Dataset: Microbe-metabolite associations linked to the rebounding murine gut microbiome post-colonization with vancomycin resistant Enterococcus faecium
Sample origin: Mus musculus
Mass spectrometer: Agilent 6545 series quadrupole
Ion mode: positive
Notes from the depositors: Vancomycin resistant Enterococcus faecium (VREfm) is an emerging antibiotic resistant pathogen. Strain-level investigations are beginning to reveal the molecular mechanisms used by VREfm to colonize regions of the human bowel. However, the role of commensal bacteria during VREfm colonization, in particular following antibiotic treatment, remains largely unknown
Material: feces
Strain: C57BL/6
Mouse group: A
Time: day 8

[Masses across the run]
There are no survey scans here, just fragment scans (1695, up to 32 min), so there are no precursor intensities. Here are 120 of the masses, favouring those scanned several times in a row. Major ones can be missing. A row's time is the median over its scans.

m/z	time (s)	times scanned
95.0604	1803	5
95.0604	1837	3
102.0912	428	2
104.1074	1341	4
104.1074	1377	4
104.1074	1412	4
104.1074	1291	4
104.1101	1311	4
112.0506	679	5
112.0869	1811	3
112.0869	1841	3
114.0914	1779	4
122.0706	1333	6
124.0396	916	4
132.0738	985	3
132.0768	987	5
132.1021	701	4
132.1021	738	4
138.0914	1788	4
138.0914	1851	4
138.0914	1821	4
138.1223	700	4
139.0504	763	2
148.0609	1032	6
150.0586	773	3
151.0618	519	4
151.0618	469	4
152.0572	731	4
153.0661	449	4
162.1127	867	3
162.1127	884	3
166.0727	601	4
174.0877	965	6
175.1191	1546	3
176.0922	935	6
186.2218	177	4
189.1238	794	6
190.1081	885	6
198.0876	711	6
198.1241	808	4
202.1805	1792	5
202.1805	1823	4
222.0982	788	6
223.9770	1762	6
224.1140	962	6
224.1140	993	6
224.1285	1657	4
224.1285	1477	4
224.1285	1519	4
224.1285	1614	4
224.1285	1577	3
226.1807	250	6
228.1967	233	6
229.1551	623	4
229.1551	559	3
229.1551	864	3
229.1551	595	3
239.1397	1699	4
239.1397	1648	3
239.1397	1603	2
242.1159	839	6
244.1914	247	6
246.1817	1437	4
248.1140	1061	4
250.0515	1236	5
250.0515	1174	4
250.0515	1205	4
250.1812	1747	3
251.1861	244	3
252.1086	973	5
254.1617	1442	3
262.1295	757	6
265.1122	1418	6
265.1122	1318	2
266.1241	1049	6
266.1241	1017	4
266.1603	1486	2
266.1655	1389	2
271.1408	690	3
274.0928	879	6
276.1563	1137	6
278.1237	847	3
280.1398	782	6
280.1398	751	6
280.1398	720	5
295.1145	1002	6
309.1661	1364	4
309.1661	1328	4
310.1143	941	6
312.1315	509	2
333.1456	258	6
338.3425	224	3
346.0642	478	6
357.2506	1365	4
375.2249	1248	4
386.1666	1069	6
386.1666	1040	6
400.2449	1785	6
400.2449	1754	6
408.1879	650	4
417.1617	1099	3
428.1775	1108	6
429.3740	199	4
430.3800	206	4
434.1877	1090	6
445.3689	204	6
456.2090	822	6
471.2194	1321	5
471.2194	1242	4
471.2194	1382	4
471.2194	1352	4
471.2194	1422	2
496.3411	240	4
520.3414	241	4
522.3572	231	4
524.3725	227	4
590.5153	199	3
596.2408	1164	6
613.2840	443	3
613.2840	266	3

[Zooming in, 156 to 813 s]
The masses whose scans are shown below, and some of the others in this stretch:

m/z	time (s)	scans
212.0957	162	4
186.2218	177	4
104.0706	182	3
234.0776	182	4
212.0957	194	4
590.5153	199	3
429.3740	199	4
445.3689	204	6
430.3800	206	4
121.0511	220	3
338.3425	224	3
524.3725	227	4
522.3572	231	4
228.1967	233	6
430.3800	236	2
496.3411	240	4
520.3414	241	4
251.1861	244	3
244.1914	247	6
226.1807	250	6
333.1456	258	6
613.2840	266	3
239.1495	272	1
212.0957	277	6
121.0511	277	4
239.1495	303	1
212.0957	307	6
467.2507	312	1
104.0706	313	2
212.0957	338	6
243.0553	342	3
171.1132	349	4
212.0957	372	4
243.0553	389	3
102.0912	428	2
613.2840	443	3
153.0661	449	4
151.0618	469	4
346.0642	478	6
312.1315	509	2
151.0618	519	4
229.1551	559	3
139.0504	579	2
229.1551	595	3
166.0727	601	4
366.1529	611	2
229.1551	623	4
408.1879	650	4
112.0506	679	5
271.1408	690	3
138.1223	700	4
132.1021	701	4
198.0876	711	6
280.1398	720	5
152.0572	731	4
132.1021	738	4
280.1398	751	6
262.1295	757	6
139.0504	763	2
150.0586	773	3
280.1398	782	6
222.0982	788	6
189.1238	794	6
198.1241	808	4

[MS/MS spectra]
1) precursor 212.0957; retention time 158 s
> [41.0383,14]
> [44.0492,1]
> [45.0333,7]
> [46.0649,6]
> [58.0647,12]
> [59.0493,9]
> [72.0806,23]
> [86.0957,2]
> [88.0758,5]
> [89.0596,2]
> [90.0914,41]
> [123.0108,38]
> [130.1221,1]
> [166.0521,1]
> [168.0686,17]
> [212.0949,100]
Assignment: Composition C7H18NO4S+; not identified further. Confidence 1.00. Class: Organic sulfonic acids and derivatives.
Assigned peaks: 212.0949 C7H18NO4S+ (precursor); 168.0686 C5H14NO3S+ (C2H4O lost); 123.0108 C3H7O3S+ (C4H11NO lost); 90.0914 C4H12NO+ (C3H6O3S lost); 89.0596 C4H9O2+ (C3H9NO2S lost); 88.0758 C4H10NO+ (C3H8O3S lost); 86.0957 C5H12N+ (C2H6O4S lost); 72.0806 C4H10N+ (C3H8O4S lost); 59.0493 C3H7O+ (C4H11NO3S lost); 58.0647 C3H8N+ (C4H10O4S lost); 46.0649 C2H8N+ (C5H10O4S lost); 45.0333 C2H5O+ (C5H13NO3S lost); 41.0383 C3H5+

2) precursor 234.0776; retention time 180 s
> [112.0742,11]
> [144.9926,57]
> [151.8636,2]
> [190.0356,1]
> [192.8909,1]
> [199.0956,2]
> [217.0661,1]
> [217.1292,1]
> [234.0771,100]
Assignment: Likely formula C7H17NO4S ([M+Na]+, ion C7H17NNaO4S+). Confidence 0.86. Class: Organic sulfonic acids and derivatives.
Chance of each structure for C7H17NO4S [M+Na]+: C[N+](C)(CCO)CCCS(=O)(=O)[O-], p=0.32; not listed, p=0.68
Assigned peaks: 234.0771 C7H17NNaO4S+ (precursor); 144.9926 C3H6NaO3S+ (C4H11NO lost)

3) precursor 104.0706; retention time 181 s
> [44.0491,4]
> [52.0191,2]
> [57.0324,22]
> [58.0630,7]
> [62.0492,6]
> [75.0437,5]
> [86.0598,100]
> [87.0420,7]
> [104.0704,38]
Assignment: [M+H]+ of C4H9NO2; a weak lead is 3-aminoisobutanoic acid, CC(CN)C(=O)O or something close to it. Confidence 0.69.
Chance of each structure for C4H9NO2 [M+H]+: 3-aminoisobutanoic acid, CC(CN)C(=O)O, p=0.40; not listed, p=0.60
Assigned peaks: 104.0704 C4H10NO2+ (precursor); 86.0598 C4H8NO+ (H2O lost); 75.0437 C3H7O2+ (CH3N lost); 57.0324 C3H5O+ (CH5NO lost)

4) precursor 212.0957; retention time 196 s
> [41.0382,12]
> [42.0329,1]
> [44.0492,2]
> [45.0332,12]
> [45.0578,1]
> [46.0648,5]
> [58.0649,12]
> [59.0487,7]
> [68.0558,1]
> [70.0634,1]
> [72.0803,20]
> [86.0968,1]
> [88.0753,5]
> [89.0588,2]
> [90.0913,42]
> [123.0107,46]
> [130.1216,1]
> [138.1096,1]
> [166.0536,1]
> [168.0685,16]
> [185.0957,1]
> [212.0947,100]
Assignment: Composition C7H18NO4S+; not identified further. Confidence 1.00. Class: Organic sulfonic acids and derivatives.
Assigned peaks: 212.0947 C7H18NO4S+ (precursor); 168.0685 C5H14NO3S+ (C2H4O lost); 123.0107 C3H7O3S+ (C4H11NO lost); 90.0913 C4H12NO+ (C3H6O3S lost); 89.0588 C4H9O2+ (C3H9NO2S lost); 88.0753 C4H10NO+ (C3H8O3S lost); 72.0803 C4H10N+ (C3H8O4S lost); 59.0487 C3H7O+ (C4H11NO3S lost); 58.0649 C3H8N+ (C4H10O4S lost); 46.0648 C2H8N+ (C5H10O4S lost); 45.0332 C2H5O+ (C5H13NO3S lost); 44.0492 C2H6N+ (C5H12O4S lost); 41.0382 C3H5+

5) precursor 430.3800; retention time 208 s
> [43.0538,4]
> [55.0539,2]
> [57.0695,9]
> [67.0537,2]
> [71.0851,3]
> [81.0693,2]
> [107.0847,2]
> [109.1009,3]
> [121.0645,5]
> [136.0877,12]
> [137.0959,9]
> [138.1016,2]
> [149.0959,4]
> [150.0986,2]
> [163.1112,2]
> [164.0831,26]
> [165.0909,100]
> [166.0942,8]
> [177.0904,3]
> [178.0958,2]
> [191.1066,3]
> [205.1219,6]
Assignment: By mass alone: 165.0909 C10H13O2+, 137.0959 C9H13O+, 57.0695 C4H9+. No confident formula. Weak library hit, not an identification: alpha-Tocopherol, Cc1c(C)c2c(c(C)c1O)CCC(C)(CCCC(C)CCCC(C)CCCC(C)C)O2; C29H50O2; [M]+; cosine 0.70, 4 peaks.

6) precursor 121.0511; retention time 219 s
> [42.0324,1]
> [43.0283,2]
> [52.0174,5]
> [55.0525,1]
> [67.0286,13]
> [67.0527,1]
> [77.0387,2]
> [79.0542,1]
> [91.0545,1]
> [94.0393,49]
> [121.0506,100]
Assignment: [M+H]+ of C5H4N4, probably Purine, c1ncc2nc[nH]c2n1. Confidence 0.86.
Chance of each structure for C5H4N4 [M+H]+: Purine, c1ncc2nc[nH]c2n1, p=0.86; not listed, p=0.14
Assigned peaks: 121.0506 C5H5N4+ (precursor); 94.0393 C4H4N3+ (HCN lost); 67.0286 C3H3N2+ (C2H2N2 lost); 52.0174 C3H2N+ (C2H3N3 lost)

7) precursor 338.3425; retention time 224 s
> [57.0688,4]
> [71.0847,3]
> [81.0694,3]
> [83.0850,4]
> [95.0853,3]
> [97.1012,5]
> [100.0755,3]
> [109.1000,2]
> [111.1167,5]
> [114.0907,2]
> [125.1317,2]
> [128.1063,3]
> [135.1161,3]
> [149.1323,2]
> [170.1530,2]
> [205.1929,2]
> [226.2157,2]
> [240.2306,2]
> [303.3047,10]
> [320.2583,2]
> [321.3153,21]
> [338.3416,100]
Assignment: Composition C22H44NO+; not identified further. Confidence 1.00. Class: Fatty Acyls.
Assigned peaks: 338.3416 C22H44NO+ (precursor); 303.3047 C22H39+ (H2O + NH3 lost); 240.2306 C15H30NO+ (C7H14 lost); 226.2157 C14H28NO+ (C8H16 lost); 170.1530 C10H20NO+ (C12H24 lost); 149.1323 C11H17+; 135.1161 C10H15+; 128.1063 C7H14NO+; 125.1317 C9H17+; 114.0907 C6H12NO+; 111.1167 C8H15+; 109.1000 C8H13+; 100.0755 C5H10NO+; 97.1012 C7H13+; 95.0853 C7H11+; 83.0850 C6H11+; 81.0694 C6H9+; 71.0847 C5H11+; 57.0688 C4H9+

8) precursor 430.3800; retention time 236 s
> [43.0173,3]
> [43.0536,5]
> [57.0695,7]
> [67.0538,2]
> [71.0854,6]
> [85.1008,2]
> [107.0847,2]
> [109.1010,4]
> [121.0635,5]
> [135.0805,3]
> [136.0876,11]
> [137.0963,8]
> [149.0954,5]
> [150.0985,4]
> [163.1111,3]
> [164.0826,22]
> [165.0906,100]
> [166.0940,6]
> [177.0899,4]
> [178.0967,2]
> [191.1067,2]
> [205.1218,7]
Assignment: By mass alone: 165.0906 C10H13O2+, 71.0854 C5H11+, 57.0695 C4H9+. No confident formula. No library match.

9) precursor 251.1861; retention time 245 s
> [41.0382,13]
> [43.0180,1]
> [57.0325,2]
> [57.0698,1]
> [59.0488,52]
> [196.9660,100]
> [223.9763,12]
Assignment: Best ion formula, uncertain: C12H27O5+. This scan alone may not settle the call. Some main peaks are unassigned, so the spectrum may be mixed.

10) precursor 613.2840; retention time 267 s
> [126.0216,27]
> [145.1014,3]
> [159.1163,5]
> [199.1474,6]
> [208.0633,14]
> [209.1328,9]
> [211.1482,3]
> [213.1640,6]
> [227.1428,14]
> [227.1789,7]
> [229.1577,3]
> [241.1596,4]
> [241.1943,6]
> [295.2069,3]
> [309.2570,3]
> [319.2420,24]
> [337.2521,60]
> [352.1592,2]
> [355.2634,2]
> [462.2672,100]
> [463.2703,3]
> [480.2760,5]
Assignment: [M+NH4]+ of C26H45NO10S2; a weak lead is 3-Sulfocholyltaurine, CC(CCC(=O)NCCS(=O)(=O)O)C1CCC2C3C(O)CC4CC(OS(=O)(=O)O)CCC4(C)C3CC(O)C12C or something close to it. Confidence 0.53. Class: Steroids and steroid derivatives.
Chance of each structure for C26H45NO10S2 [M+NH4]+: 3-Sulfocholyltaurine, CC(CCC(=O)NCCS(=O)(=O)O)C1CCC2C3C(O)CC4CC(OS(=O)(=O)O)CCC4(C)C3CC(O)C12C, p=0.20; CC(CCC(=O)NCCS(=O)(=O)O)C1CCC2C3C(OS(=O)(=O)O)CC4CC(O)CCC4(C)C3CC(O)C12C, p=0.10; not listed, p=0.70
Assigned peaks: 462.2672 C22H40NO9+ (C4H9NOS2 lost); 337.2521 C24H33O+; 319.2420 C24H31+; 241.1943 C18H25+; 227.1789 C17H23+; 227.1428 C16H19O+; 213.1640 C16H21+; 209.1328 C16H17+; 208.0633 C7H14NO4S+; 199.1474 C15H19+; 159.1163 C12H15+; 126.0216 C2H8NO3S+

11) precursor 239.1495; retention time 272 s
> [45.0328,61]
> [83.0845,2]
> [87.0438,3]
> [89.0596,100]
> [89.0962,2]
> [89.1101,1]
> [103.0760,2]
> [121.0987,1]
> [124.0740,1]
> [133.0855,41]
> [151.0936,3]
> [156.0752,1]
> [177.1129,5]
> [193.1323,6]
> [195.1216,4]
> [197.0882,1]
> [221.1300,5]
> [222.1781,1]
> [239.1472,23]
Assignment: Tentatively pentaethylene glycol, OCCOCCOCCOCCOCCO (C10H22O6, [M+H]+). Confidence 0.54. Class: Organooxygen compounds.
Chance of each structure for C10H22O6 [M+H]+: pentaethylene glycol, OCCOCCOCCOCCOCCO, p=0.54; not listed, p=0.46
Assigned peaks: 239.1472 C10H23O6+ (precursor); 195.1216 C8H19O5+ (C2H4O lost); 133.0855 C6H13O3+ (C4H10O3 lost); 89.0596 C4H9O2+ (C6H14O4 lost); 45.0328 C2H5O+ (C8H18O5 lost)

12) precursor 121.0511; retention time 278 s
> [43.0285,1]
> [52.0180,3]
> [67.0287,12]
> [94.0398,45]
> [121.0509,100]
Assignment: [M+H]+ of C5H4N4, probably Purine, c1ncc2nc[nH]c2n1. Confidence 0.86.
Chance of each structure for C5H4N4 [M+H]+: Purine, c1ncc2nc[nH]c2n1, p=0.86; not listed, p=0.14
Assigned peaks: 121.0509 C5H5N4+ (precursor); 94.0398 C4H4N3+ (HCN lost); 67.0287 C3H3N2+ (C2H2N2 lost); 52.0180 C3H2N+ (C2H3N3 lost)

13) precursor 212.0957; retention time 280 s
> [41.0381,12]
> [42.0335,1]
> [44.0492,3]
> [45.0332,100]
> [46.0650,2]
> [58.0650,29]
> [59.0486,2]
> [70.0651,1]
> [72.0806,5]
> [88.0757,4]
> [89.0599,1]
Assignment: [M]+ of C7H18NO4S, probably C[N+](C)(CCO)CCCS(=O)(=O)[O-]. Confidence 0.78.
Chance of each structure for C7H17NO4S [M]+: C[N+](C)(CCO)CCCS(=O)(=O)[O-], p=0.78; not listed, p=0.22
Assigned peaks: 72.0806 C4H10N+ (C3H8O4S lost); 58.0650 C3H8N+ dimethyliminium; 45.0332 C2H5O+ (C5H13NO3S lost); 41.0381 C3H5+

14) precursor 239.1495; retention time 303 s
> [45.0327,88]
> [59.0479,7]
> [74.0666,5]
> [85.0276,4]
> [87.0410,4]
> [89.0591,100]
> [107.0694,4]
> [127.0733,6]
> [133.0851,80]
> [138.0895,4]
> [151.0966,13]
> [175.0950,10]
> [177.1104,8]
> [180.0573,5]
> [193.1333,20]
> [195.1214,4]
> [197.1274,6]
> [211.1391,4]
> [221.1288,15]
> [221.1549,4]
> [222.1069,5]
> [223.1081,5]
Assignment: By mass alone: 133.0851 C6H13O3+, 89.0591 C4H9O2+. No confident formula. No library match.

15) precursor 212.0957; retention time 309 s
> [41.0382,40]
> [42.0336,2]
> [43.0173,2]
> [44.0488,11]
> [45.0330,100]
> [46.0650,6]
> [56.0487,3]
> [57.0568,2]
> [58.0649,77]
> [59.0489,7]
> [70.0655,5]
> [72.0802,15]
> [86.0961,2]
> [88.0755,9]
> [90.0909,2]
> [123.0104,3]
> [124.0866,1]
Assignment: [M]+ of C7H18NO4S, probably C[N+](C)(CCO)CCCS(=O)(=O)[O-]. Confidence 0.81. Class: Organic sulfonic acids and derivatives.
Chance of each structure for C7H17NO4S [M]+: C[N+](C)(CCO)CCCS(=O)(=O)[O-], p=0.81; not listed, p=0.19
Assigned peaks: 88.0755 C4H10NO+ (C3H8O3S lost); 72.0802 C4H10N+ (C3H8O4S lost); 70.0655 C4H8N+; 59.0489 C3H7O+ (C4H11NO3S lost); 58.0649 C3H8N+ dimethyliminium; 46.0650 C2H8N+ (C5H10O4S lost); 45.0330 C2H5O+ (C5H13NO3S lost); 44.0488 C2H6N+ (C5H12O4S lost); 41.0382 C3H5+

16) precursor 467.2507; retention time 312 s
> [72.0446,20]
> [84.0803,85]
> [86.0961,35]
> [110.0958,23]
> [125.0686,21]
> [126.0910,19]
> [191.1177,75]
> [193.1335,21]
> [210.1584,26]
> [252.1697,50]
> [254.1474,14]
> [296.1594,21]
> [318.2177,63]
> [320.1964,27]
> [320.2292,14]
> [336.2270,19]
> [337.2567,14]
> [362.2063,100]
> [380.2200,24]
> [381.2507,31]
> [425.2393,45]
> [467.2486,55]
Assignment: Best ion formula, uncertain: C22H35N4O7+. Confidence 0.66.
Chance of each structure for C22H34N4O7 [M+H]+: CC(=O)NC(CCCCN=c1ccn(CCCCC(NC(C)=O)C(=O)O)c(C)c1O)C(=O)O, p=0.11; not listed, p=0.89
Assigned peaks: 467.2486 C22H35N4O7+ (precursor); 425.2393 C20H33N4O6+ (C2H2O lost); 381.2507 C21H35NO5+•; 362.2063 C19H28N3O4+ (C3H7NO3 lost); 336.2270 C18H30N3O3+ (C4H5NO4 lost); 320.1964 C17H26N3O3+ (C5H9NO4 lost); 296.1594 C14H22N3O4+ (C8H13NO3 lost); 252.1697 C13H22N3O2+; 193.1335 C11H17N2O+; 191.1177 C11H15N2O+; 126.0910 C7H12NO+; 110.0958 C7H12N+; 86.0961 C5H12N+; 84.0803 C5H10N+; 72.0446 C3H6NO+

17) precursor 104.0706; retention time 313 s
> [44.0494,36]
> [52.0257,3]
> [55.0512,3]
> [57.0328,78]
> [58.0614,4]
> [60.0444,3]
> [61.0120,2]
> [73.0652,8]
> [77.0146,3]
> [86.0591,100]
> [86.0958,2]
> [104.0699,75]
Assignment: Tentatively 3-aminoisobutanoic acid, CC(CN)C(=O)O (C4H9NO2, [M+H]+). Confidence 0.67.
Chance of each structure for C4H9NO2 [M+H]+: 3-aminoisobutanoic acid, CC(CN)C(=O)O, p=0.67; not listed, p=0.33
Assigned peaks: 104.0699 C4H10NO2+ (precursor); 86.0591 C4H8NO+ (H2O lost); 57.0328 C3H5O+ (CH5NO lost); 44.0494 C2H6N+ (C2H4O2 lost)

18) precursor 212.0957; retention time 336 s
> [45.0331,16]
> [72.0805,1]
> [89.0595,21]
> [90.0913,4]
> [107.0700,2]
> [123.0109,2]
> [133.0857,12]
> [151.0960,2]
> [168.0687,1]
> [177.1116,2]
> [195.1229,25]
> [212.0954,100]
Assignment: Composition C7H18NO4S+; not identified further. Confidence 0.96. Class: Organic sulfonic acids and derivatives.
Assigned peaks: 212.0954 C7H18NO4S+ (precursor); 168.0687 C5H14NO3S+ (C2H4O lost); 151.0960 C6H15O4+ (CH3NS lost); 133.0857 C6H13O3+ (CH5NOS lost); 123.0109 C3H7O3S+ (C4H11NO lost); 107.0700 C4H11O3+ (C3H7NOS lost); 90.0913 C4H12NO+ (C3H6O3S lost); 89.0595 C4H9O2+ (C3H9NO2S lost); 45.0331 C2H5O+ (C5H13NO3S lost)

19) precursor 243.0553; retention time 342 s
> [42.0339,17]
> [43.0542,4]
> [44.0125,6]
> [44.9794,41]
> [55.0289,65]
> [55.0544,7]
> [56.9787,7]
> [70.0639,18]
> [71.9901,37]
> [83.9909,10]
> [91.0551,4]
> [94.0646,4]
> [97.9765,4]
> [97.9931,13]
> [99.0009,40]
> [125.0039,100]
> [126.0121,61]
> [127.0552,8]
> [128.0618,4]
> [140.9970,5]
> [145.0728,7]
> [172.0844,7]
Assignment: Tentatively CON=C(C(=O)NCC=O)c1csc(N)n1 (C8H10N4O3S, [M+H]+). Confidence 0.66. Class: Azoles.
Chance of each structure for C8H10N4O3S [M+H]+: CON=C(C(=O)NCC=O)c1csc(N)n1, p=0.66; not listed, p=0.34
Assigned peaks: 126.0121 C4H4N3S+ (C4H7NO3 lost); 125.0039 C4H3N3S+•; 99.0009 C3H3N2S+ (C5H8N2O3 lost); 97.9931 C3H2N2S+•; 83.9909 C3H2NS+ (C5H9N3O3 lost); 71.9901 C2H2NS+ (C6H9N3O3 lost); 56.9787 C2HS+ (C6H10N4O3 lost); 55.0544 C4H7+ (C4H4N4O3S lost); 55.0289 C2H3N2+ (C6H8N2O3S lost); 44.9794 CHS+ (C7H10N4O3 lost); 44.0125 CH2NO+ (C7H9N3O2S lost); 43.0542 C3H7+; 42.0339 C2H4N+

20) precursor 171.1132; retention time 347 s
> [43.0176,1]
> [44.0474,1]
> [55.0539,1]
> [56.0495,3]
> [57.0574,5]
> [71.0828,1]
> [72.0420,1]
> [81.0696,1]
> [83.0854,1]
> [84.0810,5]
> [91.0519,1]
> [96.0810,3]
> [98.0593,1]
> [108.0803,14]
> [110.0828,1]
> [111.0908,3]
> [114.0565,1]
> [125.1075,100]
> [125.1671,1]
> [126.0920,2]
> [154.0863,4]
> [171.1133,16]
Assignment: Likely formula C8H14N2O2 ([M+H]+, ion C8H15N2O2+). Confidence 0.89. Class: Carboxylic acids and derivatives.
Assigned peaks: 171.1133 C8H15N2O2+ (precursor); 154.0863 C8H12NO2+ (NH3 lost); 125.1075 C7H13N2+ (CH2O2 lost); 108.0803 C7H10N+ (CH5NO2 lost); 84.0810 C5H10N+ (C3H5NO2 lost)

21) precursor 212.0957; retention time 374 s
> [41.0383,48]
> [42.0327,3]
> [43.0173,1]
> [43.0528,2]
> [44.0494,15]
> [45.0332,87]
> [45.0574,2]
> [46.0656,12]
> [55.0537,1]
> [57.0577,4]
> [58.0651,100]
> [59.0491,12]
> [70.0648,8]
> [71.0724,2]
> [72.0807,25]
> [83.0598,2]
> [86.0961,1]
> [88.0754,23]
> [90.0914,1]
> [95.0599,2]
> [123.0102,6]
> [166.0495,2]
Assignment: [M]+ of C7H18NO4S, probably C[N+](C)(CCO)CCCS(=O)(=O)[O-]. Confidence 0.81.
Chance of each structure for C7H17NO4S [M]+: C[N+](C)(CCO)CCCS(=O)(=O)[O-], p=0.81; not listed, p=0.19
Assigned peaks: 123.0102 C3H7O3S+ (C4H11NO lost); 88.0754 C4H10NO+ (C3H8O3S lost); 72.0807 C4H10N+ (C3H8O4S lost); 70.0648 C4H8N+; 59.0491 C3H7O+ (C4H11NO3S lost); 58.0651 C3H8N+ dimethyliminium; 46.0656 C2H8N+ (C5H10O4S lost); 45.0332 C2H5O+ (C5H13NO3S lost); 44.0494 C2H6N+ (C5H12O4S lost); 41.0383 C3H5+

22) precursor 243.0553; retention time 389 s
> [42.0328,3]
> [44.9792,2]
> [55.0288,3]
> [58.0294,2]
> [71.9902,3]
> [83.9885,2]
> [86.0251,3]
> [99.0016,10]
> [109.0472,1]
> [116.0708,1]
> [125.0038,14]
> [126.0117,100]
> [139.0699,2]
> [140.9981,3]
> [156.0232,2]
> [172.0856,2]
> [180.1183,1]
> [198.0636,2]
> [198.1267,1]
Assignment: [M+H]+ of C8H10N4O3S, probably CON=C(C(=O)NCC=O)c1csc(N)n1. Confidence 0.72. Class: Azoles.
Chance of each structure for C8H10N4O3S [M+H]+: CON=C(C(=O)NCC=O)c1csc(N)n1, p=0.72; not listed, p=0.28
Assigned peaks: 126.0117 C4H4N3S+ (C4H7NO3 lost); 125.0038 C4H3N3S+•; 99.0016 C3H3N2S+ (C5H8N2O3 lost)

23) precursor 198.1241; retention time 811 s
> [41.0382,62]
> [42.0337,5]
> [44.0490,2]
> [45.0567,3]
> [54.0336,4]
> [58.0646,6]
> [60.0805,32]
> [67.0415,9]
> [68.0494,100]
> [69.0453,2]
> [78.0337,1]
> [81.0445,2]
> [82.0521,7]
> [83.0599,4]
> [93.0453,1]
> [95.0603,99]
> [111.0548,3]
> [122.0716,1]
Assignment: Composition C9H16N3O2+; not identified further. Confidence 1.00. Class: Carboxylic acids and derivatives.
Assigned peaks: 95.0603 C5H7N2+ (C4H9NO2 lost); 68.0494 C4H6N+ (C5H10N2O2 lost); 60.0805 C3H10N+ (C6H6N2O2 lost); 58.0646 C3H8N+ (C6H8N2O2 lost); 42.0337 C2H4N+ (C7H12N2O2 lost); 41.0382 C3H5+ (C6H11N3O2 lost)

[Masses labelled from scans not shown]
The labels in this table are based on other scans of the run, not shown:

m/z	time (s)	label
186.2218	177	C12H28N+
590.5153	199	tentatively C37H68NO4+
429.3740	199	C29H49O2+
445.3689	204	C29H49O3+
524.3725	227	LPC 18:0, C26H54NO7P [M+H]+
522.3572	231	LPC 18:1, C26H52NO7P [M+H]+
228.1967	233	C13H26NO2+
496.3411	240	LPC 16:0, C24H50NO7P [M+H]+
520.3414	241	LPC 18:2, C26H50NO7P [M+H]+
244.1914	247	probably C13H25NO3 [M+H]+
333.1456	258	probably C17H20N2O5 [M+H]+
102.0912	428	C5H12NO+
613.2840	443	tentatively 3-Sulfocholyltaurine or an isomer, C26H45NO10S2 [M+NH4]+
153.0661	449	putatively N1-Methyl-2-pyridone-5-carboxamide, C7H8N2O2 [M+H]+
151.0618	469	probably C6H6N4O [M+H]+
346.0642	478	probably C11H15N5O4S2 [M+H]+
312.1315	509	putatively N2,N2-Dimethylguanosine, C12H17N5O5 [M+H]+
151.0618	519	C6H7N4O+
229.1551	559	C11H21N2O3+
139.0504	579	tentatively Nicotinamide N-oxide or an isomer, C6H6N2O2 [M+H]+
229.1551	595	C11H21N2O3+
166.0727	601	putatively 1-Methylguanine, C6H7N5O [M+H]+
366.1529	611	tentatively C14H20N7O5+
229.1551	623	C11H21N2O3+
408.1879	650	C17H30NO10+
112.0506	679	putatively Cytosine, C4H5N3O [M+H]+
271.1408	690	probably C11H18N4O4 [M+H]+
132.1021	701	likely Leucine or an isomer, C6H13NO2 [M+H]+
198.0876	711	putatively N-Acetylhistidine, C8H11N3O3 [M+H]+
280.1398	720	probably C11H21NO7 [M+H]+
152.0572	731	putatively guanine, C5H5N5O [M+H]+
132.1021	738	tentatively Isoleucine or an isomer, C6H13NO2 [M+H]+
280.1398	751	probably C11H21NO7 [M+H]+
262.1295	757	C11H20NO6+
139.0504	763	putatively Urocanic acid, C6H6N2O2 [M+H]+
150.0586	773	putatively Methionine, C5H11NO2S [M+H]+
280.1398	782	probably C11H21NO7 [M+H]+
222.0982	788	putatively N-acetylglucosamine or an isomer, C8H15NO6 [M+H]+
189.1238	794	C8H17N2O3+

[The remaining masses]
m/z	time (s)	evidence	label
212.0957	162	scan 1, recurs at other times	C7H18NO4S+ (perhaps background, or a peak's tail)
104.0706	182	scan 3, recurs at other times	tentatively 3-aminoisobutanoic acid or an isomer, C4H9NO2 [M+H]+ (perhaps background, or a peak's tail)
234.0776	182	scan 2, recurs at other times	probably C7H17NO4S [M+Na]+ (perhaps background, or a peak's tail)
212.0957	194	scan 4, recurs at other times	C7H18NO4S+ (perhaps background, or a peak's tail)
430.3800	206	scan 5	no label
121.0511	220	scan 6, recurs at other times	likely Purine, C5H4N4 [M+H]+ (perhaps background, or a peak's tail)
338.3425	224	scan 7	C22H44NO+
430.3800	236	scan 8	no label
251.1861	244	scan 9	tentatively C12H27O5+ (the spectrum may be mixed)
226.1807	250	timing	probably [M+H-H2O]+ of the molecule that gives 244.1914 (C13H25NO3)
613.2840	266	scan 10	tentatively 3-Sulfocholyltaurine or an isomer, C26H45NO10S2 [M+NH4]+
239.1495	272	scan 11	tentatively pentaethylene glycol, C10H22O6 [M+H]+, usually a lab contaminant
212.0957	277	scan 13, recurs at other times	likely C[N+](C)(CCO)CCCS(=O)(=O)[O-], C7H18NO4S [M]+, usually a lab contaminant (perhaps background, or a peak's tail)
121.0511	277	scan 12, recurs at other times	likely Purine, C5H4N4 [M+H]+ (perhaps background, or a peak's tail)
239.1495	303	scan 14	no label
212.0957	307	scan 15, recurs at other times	likely C[N+](C)(CCO)CCCS(=O)(=O)[O-], C7H18NO4S [M]+, usually a lab contaminant (perhaps background, or a peak's tail)
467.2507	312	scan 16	tentatively C22H35N4O7+
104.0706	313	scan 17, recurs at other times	tentatively 3-aminoisobutanoic acid, C4H9NO2 [M+H]+ (perhaps background, or a peak's tail)
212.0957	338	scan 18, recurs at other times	C7H18NO4S+ (perhaps background, or a peak's tail)
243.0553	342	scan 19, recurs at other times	tentatively CON=C(C(=O)NCC=O)c1csc(N)n1, C8H10N4O3S [M+H]+ (perhaps background, or a peak's tail)
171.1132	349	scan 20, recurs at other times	probably C8H14N2O2 [M+H]+ (perhaps background, or a peak's tail)
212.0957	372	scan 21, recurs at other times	likely C[N+](C)(CCO)CCCS(=O)(=O)[O-], C7H18NO4S [M]+, usually a lab contaminant (perhaps background, or a peak's tail)
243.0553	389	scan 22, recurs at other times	likely CON=C(C(=O)NCC=O)c1csc(N)n1, C8H10N4O3S [M+H]+ (perhaps background, or a peak's tail)
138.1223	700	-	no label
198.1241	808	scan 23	C9H16N3O2+

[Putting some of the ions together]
- At 247 s, 2 masses probably come from one molecule, C13H25NO3: 244.1914 [M+H]+ and 226.1807 [M+H-H2O]+.